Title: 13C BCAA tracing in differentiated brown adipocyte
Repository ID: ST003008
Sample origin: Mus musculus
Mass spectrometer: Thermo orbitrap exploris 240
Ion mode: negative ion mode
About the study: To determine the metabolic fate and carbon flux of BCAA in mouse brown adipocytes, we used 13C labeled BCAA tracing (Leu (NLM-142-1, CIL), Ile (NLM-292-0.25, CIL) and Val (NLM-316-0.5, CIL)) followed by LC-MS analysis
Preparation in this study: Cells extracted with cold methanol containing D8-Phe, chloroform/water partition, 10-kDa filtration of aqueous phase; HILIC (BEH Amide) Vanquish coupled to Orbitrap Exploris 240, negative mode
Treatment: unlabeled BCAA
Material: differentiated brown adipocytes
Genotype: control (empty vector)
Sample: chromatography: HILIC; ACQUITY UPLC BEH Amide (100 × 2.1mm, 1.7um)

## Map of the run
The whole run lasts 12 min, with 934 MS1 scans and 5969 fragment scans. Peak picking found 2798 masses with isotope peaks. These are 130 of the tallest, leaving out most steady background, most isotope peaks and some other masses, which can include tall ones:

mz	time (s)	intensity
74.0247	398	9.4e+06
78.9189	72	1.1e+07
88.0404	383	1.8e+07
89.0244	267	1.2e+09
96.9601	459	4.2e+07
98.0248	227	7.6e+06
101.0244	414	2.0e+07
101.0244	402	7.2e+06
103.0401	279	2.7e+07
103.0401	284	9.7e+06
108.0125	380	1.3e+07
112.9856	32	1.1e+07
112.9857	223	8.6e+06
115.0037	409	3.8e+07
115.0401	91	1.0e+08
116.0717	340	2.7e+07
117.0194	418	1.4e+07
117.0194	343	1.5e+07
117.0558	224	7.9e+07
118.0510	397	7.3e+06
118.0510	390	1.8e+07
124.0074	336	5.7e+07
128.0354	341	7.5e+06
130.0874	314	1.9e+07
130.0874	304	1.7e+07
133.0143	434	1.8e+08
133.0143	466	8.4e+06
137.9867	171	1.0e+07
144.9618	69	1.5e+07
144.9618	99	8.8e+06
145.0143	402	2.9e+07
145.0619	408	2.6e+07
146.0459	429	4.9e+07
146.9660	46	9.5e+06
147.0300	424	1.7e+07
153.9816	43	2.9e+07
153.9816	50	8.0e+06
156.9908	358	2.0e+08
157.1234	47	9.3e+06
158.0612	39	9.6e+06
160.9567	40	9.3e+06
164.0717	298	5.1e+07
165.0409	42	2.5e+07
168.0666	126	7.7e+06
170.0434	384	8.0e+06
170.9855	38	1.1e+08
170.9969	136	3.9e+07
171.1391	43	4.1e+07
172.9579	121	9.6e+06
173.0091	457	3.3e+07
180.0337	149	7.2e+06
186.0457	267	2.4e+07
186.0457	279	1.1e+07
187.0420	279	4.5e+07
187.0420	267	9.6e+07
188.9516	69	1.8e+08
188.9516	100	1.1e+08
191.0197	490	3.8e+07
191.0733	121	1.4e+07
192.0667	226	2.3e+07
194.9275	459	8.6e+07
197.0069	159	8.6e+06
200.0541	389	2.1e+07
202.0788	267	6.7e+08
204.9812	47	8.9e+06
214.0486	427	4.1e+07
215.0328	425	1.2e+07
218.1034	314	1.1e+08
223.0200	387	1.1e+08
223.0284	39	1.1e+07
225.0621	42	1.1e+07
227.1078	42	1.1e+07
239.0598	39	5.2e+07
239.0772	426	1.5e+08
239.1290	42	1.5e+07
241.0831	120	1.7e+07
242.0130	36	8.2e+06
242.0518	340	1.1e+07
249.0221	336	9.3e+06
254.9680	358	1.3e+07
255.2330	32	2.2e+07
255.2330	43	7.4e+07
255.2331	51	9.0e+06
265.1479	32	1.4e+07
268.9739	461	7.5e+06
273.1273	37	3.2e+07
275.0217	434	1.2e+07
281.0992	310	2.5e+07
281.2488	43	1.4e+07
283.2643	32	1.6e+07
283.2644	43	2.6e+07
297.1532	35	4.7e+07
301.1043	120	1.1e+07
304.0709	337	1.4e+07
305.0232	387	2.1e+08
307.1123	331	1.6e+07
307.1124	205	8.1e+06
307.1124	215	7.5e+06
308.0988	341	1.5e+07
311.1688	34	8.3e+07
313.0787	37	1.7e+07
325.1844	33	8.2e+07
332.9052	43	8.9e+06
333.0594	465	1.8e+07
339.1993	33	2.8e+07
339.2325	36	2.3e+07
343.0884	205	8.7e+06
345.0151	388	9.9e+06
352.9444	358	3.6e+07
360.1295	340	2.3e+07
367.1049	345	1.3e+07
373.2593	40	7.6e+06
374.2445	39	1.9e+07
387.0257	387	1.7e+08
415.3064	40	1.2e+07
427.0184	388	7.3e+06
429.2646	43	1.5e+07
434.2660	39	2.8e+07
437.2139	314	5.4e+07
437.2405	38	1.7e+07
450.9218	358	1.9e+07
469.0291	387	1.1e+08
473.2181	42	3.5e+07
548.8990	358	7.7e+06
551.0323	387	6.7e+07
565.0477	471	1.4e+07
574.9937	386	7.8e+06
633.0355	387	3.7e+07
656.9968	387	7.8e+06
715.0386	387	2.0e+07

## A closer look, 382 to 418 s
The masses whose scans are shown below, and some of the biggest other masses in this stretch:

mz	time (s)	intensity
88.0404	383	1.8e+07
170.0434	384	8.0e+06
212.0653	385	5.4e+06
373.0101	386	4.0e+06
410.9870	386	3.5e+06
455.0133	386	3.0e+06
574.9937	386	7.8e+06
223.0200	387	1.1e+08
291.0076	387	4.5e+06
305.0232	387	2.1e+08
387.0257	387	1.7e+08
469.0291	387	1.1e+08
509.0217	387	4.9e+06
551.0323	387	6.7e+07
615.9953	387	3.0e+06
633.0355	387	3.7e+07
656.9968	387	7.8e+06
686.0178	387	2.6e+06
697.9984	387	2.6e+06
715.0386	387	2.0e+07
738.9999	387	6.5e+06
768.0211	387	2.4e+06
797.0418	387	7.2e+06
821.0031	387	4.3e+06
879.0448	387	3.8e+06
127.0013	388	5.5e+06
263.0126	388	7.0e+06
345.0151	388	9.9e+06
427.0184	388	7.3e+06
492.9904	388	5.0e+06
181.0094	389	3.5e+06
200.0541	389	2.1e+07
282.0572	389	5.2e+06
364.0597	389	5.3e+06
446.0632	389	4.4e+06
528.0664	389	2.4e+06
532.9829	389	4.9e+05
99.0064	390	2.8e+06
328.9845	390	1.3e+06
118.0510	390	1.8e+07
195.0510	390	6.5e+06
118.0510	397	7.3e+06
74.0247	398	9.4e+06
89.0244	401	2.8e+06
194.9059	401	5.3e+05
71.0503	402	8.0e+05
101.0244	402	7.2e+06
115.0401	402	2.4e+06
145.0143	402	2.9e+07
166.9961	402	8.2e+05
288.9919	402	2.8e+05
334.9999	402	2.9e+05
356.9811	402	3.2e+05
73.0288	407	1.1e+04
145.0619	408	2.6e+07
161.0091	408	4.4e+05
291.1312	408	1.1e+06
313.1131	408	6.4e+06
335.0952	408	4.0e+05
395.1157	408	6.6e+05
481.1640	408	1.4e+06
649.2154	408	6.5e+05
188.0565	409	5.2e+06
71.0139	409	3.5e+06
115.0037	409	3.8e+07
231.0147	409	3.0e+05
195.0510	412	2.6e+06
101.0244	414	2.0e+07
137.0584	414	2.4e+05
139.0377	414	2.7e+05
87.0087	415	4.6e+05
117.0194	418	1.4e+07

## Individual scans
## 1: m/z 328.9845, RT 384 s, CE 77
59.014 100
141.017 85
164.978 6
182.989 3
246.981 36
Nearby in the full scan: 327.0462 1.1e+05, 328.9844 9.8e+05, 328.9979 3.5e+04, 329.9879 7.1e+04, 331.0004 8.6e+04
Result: Ranked ion formulas (unconfirmed): C12H4F3N2O4S-, score 0.83. Top candidate: [M-H]- of C12H5F3N2O4S. Small ions: 59.014 C2H3O2-.

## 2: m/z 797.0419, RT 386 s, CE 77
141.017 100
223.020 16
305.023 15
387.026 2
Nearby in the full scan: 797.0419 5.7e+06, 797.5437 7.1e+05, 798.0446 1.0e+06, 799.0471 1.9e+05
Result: Reads as salt cluster ion (C20H30O20Na9-).

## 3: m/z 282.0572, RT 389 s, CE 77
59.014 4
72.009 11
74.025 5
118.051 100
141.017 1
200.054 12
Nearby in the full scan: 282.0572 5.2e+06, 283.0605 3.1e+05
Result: Ranked ion formulas (unconfirmed): C7H12N3O9-, score 0.36. Small ions: 74.025 C2H4NO2-, 72.009 C2H2NO2-.

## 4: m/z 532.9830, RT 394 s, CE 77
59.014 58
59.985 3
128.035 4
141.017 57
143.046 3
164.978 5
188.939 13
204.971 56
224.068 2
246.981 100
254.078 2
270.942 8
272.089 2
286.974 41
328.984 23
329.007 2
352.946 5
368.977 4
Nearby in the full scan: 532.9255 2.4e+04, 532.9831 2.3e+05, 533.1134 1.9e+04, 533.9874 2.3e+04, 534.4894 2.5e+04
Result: Reads as inorganic or metal-containing ion.

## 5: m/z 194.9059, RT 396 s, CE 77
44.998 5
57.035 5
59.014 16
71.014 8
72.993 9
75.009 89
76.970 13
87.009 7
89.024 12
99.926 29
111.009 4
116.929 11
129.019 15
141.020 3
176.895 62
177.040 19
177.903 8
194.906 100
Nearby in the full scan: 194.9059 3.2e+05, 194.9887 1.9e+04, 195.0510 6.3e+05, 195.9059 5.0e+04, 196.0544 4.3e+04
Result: Reads as inorganic or metal-containing ion. This scan alone may not settle the call. The spectrum may be mixed.

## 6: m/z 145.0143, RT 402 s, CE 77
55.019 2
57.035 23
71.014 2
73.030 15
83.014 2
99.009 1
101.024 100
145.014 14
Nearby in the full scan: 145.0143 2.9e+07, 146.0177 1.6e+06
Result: Composition C5H5O5-; not identified further.
Peaks:
145.014 = C5H5O5- precursor
101.024 = C4H5O3- loss of CO2
73.030 = C3H5O2- loss of C2O3
57.035 = C3H5O- loss of C2O4

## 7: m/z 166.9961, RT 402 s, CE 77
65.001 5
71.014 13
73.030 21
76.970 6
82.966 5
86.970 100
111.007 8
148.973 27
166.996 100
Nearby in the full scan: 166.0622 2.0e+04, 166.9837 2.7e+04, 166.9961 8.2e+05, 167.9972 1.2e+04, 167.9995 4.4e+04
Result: Tentatively Alpha-ketoglutaric acid, O=C(O)CCC(=O)C(=O)O (C5H6O5, [M+Na-2H]-). This ion alone may not settle the call.
Peaks:
166.996 = C5H4NaO5- precursor
111.007 = C3H4NaO3- loss of C2O2
71.014 = C3H3O2- loss of C2HNaO3
65.001 = C2H2NaO-

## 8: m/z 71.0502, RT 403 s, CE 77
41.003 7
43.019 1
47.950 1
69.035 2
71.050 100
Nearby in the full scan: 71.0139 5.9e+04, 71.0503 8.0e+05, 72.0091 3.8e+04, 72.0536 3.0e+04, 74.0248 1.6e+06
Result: C4H7O-; most likely C4H8O as [M-H]-. No structure assigned.
Peaks:
71.050 = C4H7O- precursor
43.019 = C2H3O- loss of C2H4
41.003 = C2HO- loss of C2H6

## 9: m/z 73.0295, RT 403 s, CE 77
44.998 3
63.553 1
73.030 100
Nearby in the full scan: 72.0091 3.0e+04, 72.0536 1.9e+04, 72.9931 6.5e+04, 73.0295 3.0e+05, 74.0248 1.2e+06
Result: Composition C3H5O2-; not identified further. This scan alone may not settle the call.
Ranked candidates for C3H6O2 [M-H]-:
10% propionate, CCC(=O)O
4% Hydroxyacetone, CC(=O)CO
3% Methyl acetate, COC(C)=O
83% none of these
Peaks:
73.030 = C3H5O2- precursor
44.998 = CHO2- loss of C2H4

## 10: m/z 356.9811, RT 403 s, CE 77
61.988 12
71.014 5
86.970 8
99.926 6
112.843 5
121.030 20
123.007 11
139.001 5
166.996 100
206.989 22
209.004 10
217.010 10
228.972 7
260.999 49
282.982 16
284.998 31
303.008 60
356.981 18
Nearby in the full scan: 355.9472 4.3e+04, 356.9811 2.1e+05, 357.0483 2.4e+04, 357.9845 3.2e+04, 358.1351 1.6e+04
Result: Neutral losses: C2H2O3 to 282.982. Small ions: 71.014 C3H3O2-.

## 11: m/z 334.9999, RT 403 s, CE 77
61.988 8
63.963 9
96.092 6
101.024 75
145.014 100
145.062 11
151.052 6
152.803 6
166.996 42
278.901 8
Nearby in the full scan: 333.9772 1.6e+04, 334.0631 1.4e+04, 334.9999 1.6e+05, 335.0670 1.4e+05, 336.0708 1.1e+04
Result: Small ions: 101.024 C4H5O3-.

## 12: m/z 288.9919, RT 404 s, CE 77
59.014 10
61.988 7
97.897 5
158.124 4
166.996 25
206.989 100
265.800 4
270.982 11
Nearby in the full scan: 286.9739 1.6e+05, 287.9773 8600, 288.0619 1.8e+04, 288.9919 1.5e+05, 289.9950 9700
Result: Neutral losses: H2O to 270.982. Small ions: 59.014 C2H3O2-.

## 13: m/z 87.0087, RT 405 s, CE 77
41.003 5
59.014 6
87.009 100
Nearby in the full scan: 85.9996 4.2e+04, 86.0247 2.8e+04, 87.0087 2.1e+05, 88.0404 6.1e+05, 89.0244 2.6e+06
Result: Composition C3H3O3-; not identified further.
Peaks:
87.009 = C3H3O3- precursor
59.014 = C2H3O2- loss of CO
41.003 = C2HO- loss of CH2O2

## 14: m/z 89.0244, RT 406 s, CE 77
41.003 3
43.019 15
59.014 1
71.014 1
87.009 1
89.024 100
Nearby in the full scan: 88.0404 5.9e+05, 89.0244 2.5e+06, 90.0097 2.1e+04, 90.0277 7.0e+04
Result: Composition C3H5O3-; not identified further.
Peaks:
89.024 = C3H5O3- precursor
71.014 = C3H3O2- loss of H2O
59.014 = C2H3O2- loss of CH2O
43.019 = C2H3O- loss of CH2O2
41.003 = C2HO- loss of CH4O2

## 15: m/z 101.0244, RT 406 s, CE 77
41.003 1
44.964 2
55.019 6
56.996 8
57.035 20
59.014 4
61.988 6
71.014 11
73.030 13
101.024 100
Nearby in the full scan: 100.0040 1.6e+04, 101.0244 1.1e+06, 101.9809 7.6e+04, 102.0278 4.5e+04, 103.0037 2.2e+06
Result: Elutes with scan 6, which has this ion among its fragments, so it may be a piece formed before the scan. From this scan alone: Composition C4H5O3-; not identified further.
Peaks:
101.024 = C4H5O3- precursor
73.030 = C3H5O2- loss of CO
71.014 = C3H3O2- loss of CH2O
59.014 = C2H3O2- loss of C2H2O
57.035 = C3H5O- loss of CO2
55.019 = C3H3O- loss of CH2O2
41.003 = C2HO- loss of C2H4O2

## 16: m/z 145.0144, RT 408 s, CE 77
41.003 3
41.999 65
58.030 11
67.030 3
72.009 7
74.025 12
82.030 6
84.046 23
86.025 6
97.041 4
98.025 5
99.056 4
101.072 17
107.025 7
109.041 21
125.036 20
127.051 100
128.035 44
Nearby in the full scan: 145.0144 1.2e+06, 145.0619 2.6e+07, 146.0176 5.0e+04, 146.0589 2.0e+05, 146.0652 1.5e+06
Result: Elutes with scan 7, and the two masses fit one molecule, C5H6O5, as [M+Na-2H]- there and [M-H]- here. The ion is then C5H5O5-.

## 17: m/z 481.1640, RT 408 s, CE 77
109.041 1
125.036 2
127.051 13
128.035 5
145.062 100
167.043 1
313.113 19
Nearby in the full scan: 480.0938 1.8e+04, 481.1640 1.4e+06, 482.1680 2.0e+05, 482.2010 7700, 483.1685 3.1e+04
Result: Reads as magnesium adduct ion (MgC15H29N4O12-).

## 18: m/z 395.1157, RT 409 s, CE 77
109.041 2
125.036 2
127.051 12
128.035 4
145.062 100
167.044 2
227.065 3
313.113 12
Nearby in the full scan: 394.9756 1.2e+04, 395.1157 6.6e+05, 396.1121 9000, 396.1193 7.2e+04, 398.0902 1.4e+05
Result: Small ions: 145.062 C5H9N2O3-, 127.051 C5H7N2O2-.

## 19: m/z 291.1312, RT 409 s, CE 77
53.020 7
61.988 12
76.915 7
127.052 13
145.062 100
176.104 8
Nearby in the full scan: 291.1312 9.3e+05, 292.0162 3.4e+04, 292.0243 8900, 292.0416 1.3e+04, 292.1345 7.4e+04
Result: Ion formula probably C10H19N4O6-.
Peaks:
176.104 = C6H14N3O3-
145.062 = C5H9N2O3-
127.052 = C5H7N2O2-

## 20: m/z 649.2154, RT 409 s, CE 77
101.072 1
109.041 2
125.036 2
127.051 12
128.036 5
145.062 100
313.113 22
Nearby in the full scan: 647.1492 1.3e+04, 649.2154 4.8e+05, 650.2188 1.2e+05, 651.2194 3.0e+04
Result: Ranked ion formulas (unconfirmed): C32H33N4O11-, score 0.30. Small ions: 145.062 C5H9N2O3-, 127.051 C5H7N2O2-.

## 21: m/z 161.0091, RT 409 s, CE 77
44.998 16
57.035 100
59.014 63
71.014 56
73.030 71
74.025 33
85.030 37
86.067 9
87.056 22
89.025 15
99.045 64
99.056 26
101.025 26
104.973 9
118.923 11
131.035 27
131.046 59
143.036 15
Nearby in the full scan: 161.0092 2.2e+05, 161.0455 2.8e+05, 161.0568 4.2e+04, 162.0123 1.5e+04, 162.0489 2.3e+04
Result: Ion formula probably C5H5O6-. The spectrum may be mixed.
Peaks:
89.025 = C3H5O3- loss of C2O3
73.030 = C3H5O2- loss of C2O4
71.014 = C3H3O2- loss of C2H2O4
59.014 = C2H3O2-
44.998 = CHO2-

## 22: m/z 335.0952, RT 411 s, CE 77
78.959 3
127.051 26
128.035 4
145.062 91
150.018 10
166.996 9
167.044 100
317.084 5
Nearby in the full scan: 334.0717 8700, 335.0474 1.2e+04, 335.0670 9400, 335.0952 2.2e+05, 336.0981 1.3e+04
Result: The ion at 167.044 would be the monomer if this is a proton-bound dimer. Small ions: 127.051 C5H7N2O2-.

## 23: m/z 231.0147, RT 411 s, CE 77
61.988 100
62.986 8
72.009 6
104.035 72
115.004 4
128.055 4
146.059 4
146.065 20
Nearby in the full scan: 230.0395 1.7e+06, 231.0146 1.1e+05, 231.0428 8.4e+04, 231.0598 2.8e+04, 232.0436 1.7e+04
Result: Composition C8H7O8-; not identified further. This ion alone may not settle the call. Much of the strong signal is not assigned to this ion. The spectrum may be mixed.

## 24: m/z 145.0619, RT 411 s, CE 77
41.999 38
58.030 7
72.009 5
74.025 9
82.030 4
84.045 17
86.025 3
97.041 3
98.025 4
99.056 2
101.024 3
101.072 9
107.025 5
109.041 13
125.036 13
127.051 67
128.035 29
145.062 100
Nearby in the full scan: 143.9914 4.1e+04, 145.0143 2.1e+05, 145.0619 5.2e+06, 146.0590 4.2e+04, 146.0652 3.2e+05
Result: Glutamine, C5H10N2O3, [M-H]-, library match (level 2). SMILES N=C(O)CCC(N)C(=O)O Ambiguous: Ala-gly (CC(N)C(=O)NCC(=O)O) fits too. Class: Carboxylic acids and derivatives.
Peaks:
145.062 = C5H9N2O3- precursor
128.035 = C5H6NO3- loss of NH3
127.051 = C5H7N2O2- loss of H2O
109.041 = C5H5N2O- loss of 2 H2O
101.072 = C4H9N2O- loss of CO2
98.025 = C4H4NO2- loss of CH5NO
84.045 = C4H6NO- loss of CH3NO2
74.025 = C2H4NO2- loss of C3H5NO
72.009 = C2H2NO2- loss of C3H7NO
58.030 = C2H4NO- loss of C3H5NO2

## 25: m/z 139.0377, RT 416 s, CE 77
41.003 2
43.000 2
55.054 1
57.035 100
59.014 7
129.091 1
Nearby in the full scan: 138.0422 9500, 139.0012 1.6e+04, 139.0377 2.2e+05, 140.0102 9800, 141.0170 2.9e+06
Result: Ranked ion formulas (unconfirmed): C5H6F3O-, score 0.75. Top candidate: [M-H]- of C5H7F3O. Small ions: 57.035 C3H5O-.

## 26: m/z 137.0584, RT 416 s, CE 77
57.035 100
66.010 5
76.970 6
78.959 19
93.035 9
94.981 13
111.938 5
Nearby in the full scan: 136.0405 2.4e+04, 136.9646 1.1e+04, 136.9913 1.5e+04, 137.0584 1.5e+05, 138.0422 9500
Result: Small ions: 93.035 C6H5O-, 57.035 C3H5O-.

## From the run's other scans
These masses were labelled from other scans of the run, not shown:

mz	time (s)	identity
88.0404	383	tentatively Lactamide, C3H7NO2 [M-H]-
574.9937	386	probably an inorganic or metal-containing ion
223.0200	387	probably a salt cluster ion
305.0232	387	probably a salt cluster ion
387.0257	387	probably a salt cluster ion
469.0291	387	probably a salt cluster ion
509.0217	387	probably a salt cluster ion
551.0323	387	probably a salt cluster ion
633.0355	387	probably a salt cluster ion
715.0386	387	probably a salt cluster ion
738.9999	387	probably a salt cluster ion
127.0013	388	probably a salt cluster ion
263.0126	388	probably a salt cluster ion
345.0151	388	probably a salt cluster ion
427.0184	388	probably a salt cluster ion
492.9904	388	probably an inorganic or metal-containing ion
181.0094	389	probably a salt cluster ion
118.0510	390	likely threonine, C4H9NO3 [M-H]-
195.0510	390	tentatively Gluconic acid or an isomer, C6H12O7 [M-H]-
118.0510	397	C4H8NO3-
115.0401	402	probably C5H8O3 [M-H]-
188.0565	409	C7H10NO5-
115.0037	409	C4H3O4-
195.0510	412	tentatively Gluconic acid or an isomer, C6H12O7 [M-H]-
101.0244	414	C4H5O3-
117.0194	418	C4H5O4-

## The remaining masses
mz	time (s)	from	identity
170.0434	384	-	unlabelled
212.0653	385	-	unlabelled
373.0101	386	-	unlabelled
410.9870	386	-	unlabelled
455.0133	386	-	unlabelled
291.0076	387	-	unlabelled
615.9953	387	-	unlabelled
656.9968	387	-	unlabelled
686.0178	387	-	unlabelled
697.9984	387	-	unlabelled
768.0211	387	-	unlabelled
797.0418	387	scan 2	probably a salt cluster ion
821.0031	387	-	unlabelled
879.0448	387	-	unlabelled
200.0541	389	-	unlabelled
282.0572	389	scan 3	unlabelled
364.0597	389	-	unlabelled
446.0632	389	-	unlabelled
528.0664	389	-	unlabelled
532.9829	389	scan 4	probably an inorganic or metal-containing ion
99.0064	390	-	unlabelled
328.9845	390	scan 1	unlabelled
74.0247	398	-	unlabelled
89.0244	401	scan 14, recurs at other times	C3H5O3- (perhaps background, or a peak's tail)
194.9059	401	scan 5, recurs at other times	probably an inorganic or metal-containing ion (perhaps background, or a peak's tail)
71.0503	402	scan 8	probably C4H8O [M-H]-
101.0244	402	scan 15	C4H5O3-
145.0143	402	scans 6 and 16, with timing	probably [M-H]- of the molecule that gives 166.9961 (tentatively Alpha-ketoglutaric acid)
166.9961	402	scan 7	tentatively Alpha-ketoglutaric acid, C5H6O5 [M+Na-2H]-
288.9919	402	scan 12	unlabelled
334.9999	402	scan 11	unlabelled
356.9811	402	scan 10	unlabelled
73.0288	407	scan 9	probably C3H5O2-
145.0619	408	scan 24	putatively Glutamine or an isomer, C5H10N2O3 [M-H]-
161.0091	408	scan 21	tentatively C5H5O6- (the spectrum may be mixed)
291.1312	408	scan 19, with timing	probably [2M-H]- of the molecule that gives 145.0619 (putatively Glutamine or an isomer)
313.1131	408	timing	probably [2M+Na-2H]- of the molecule that gives 145.0619 (putatively Glutamine or an isomer)
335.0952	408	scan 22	unlabelled
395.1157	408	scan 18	unlabelled
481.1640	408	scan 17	probably a magnesium adduct ion
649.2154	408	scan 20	unlabelled
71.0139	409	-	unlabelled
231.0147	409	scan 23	probably C8H7O8- (the spectrum may be mixed)
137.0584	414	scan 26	unlabelled
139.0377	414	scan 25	unlabelled
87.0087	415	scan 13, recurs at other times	C3H3O3- (perhaps background, or a peak's tail)

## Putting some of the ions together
- At 402 s, 2 masses probably come from one molecule, tentatively Alpha-ketoglutaric acid (C5H6O5): 166.9961 [M+Na-2H]- and 145.0143 [M-H]-.
- At 408 s, 3 masses probably come from one molecule, putatively Glutamine or an isomer (C5H10N2O3): 145.0619 [M-H]-, 291.1312 [2M-H]- and 313.1131 [2M+Na-2H]-.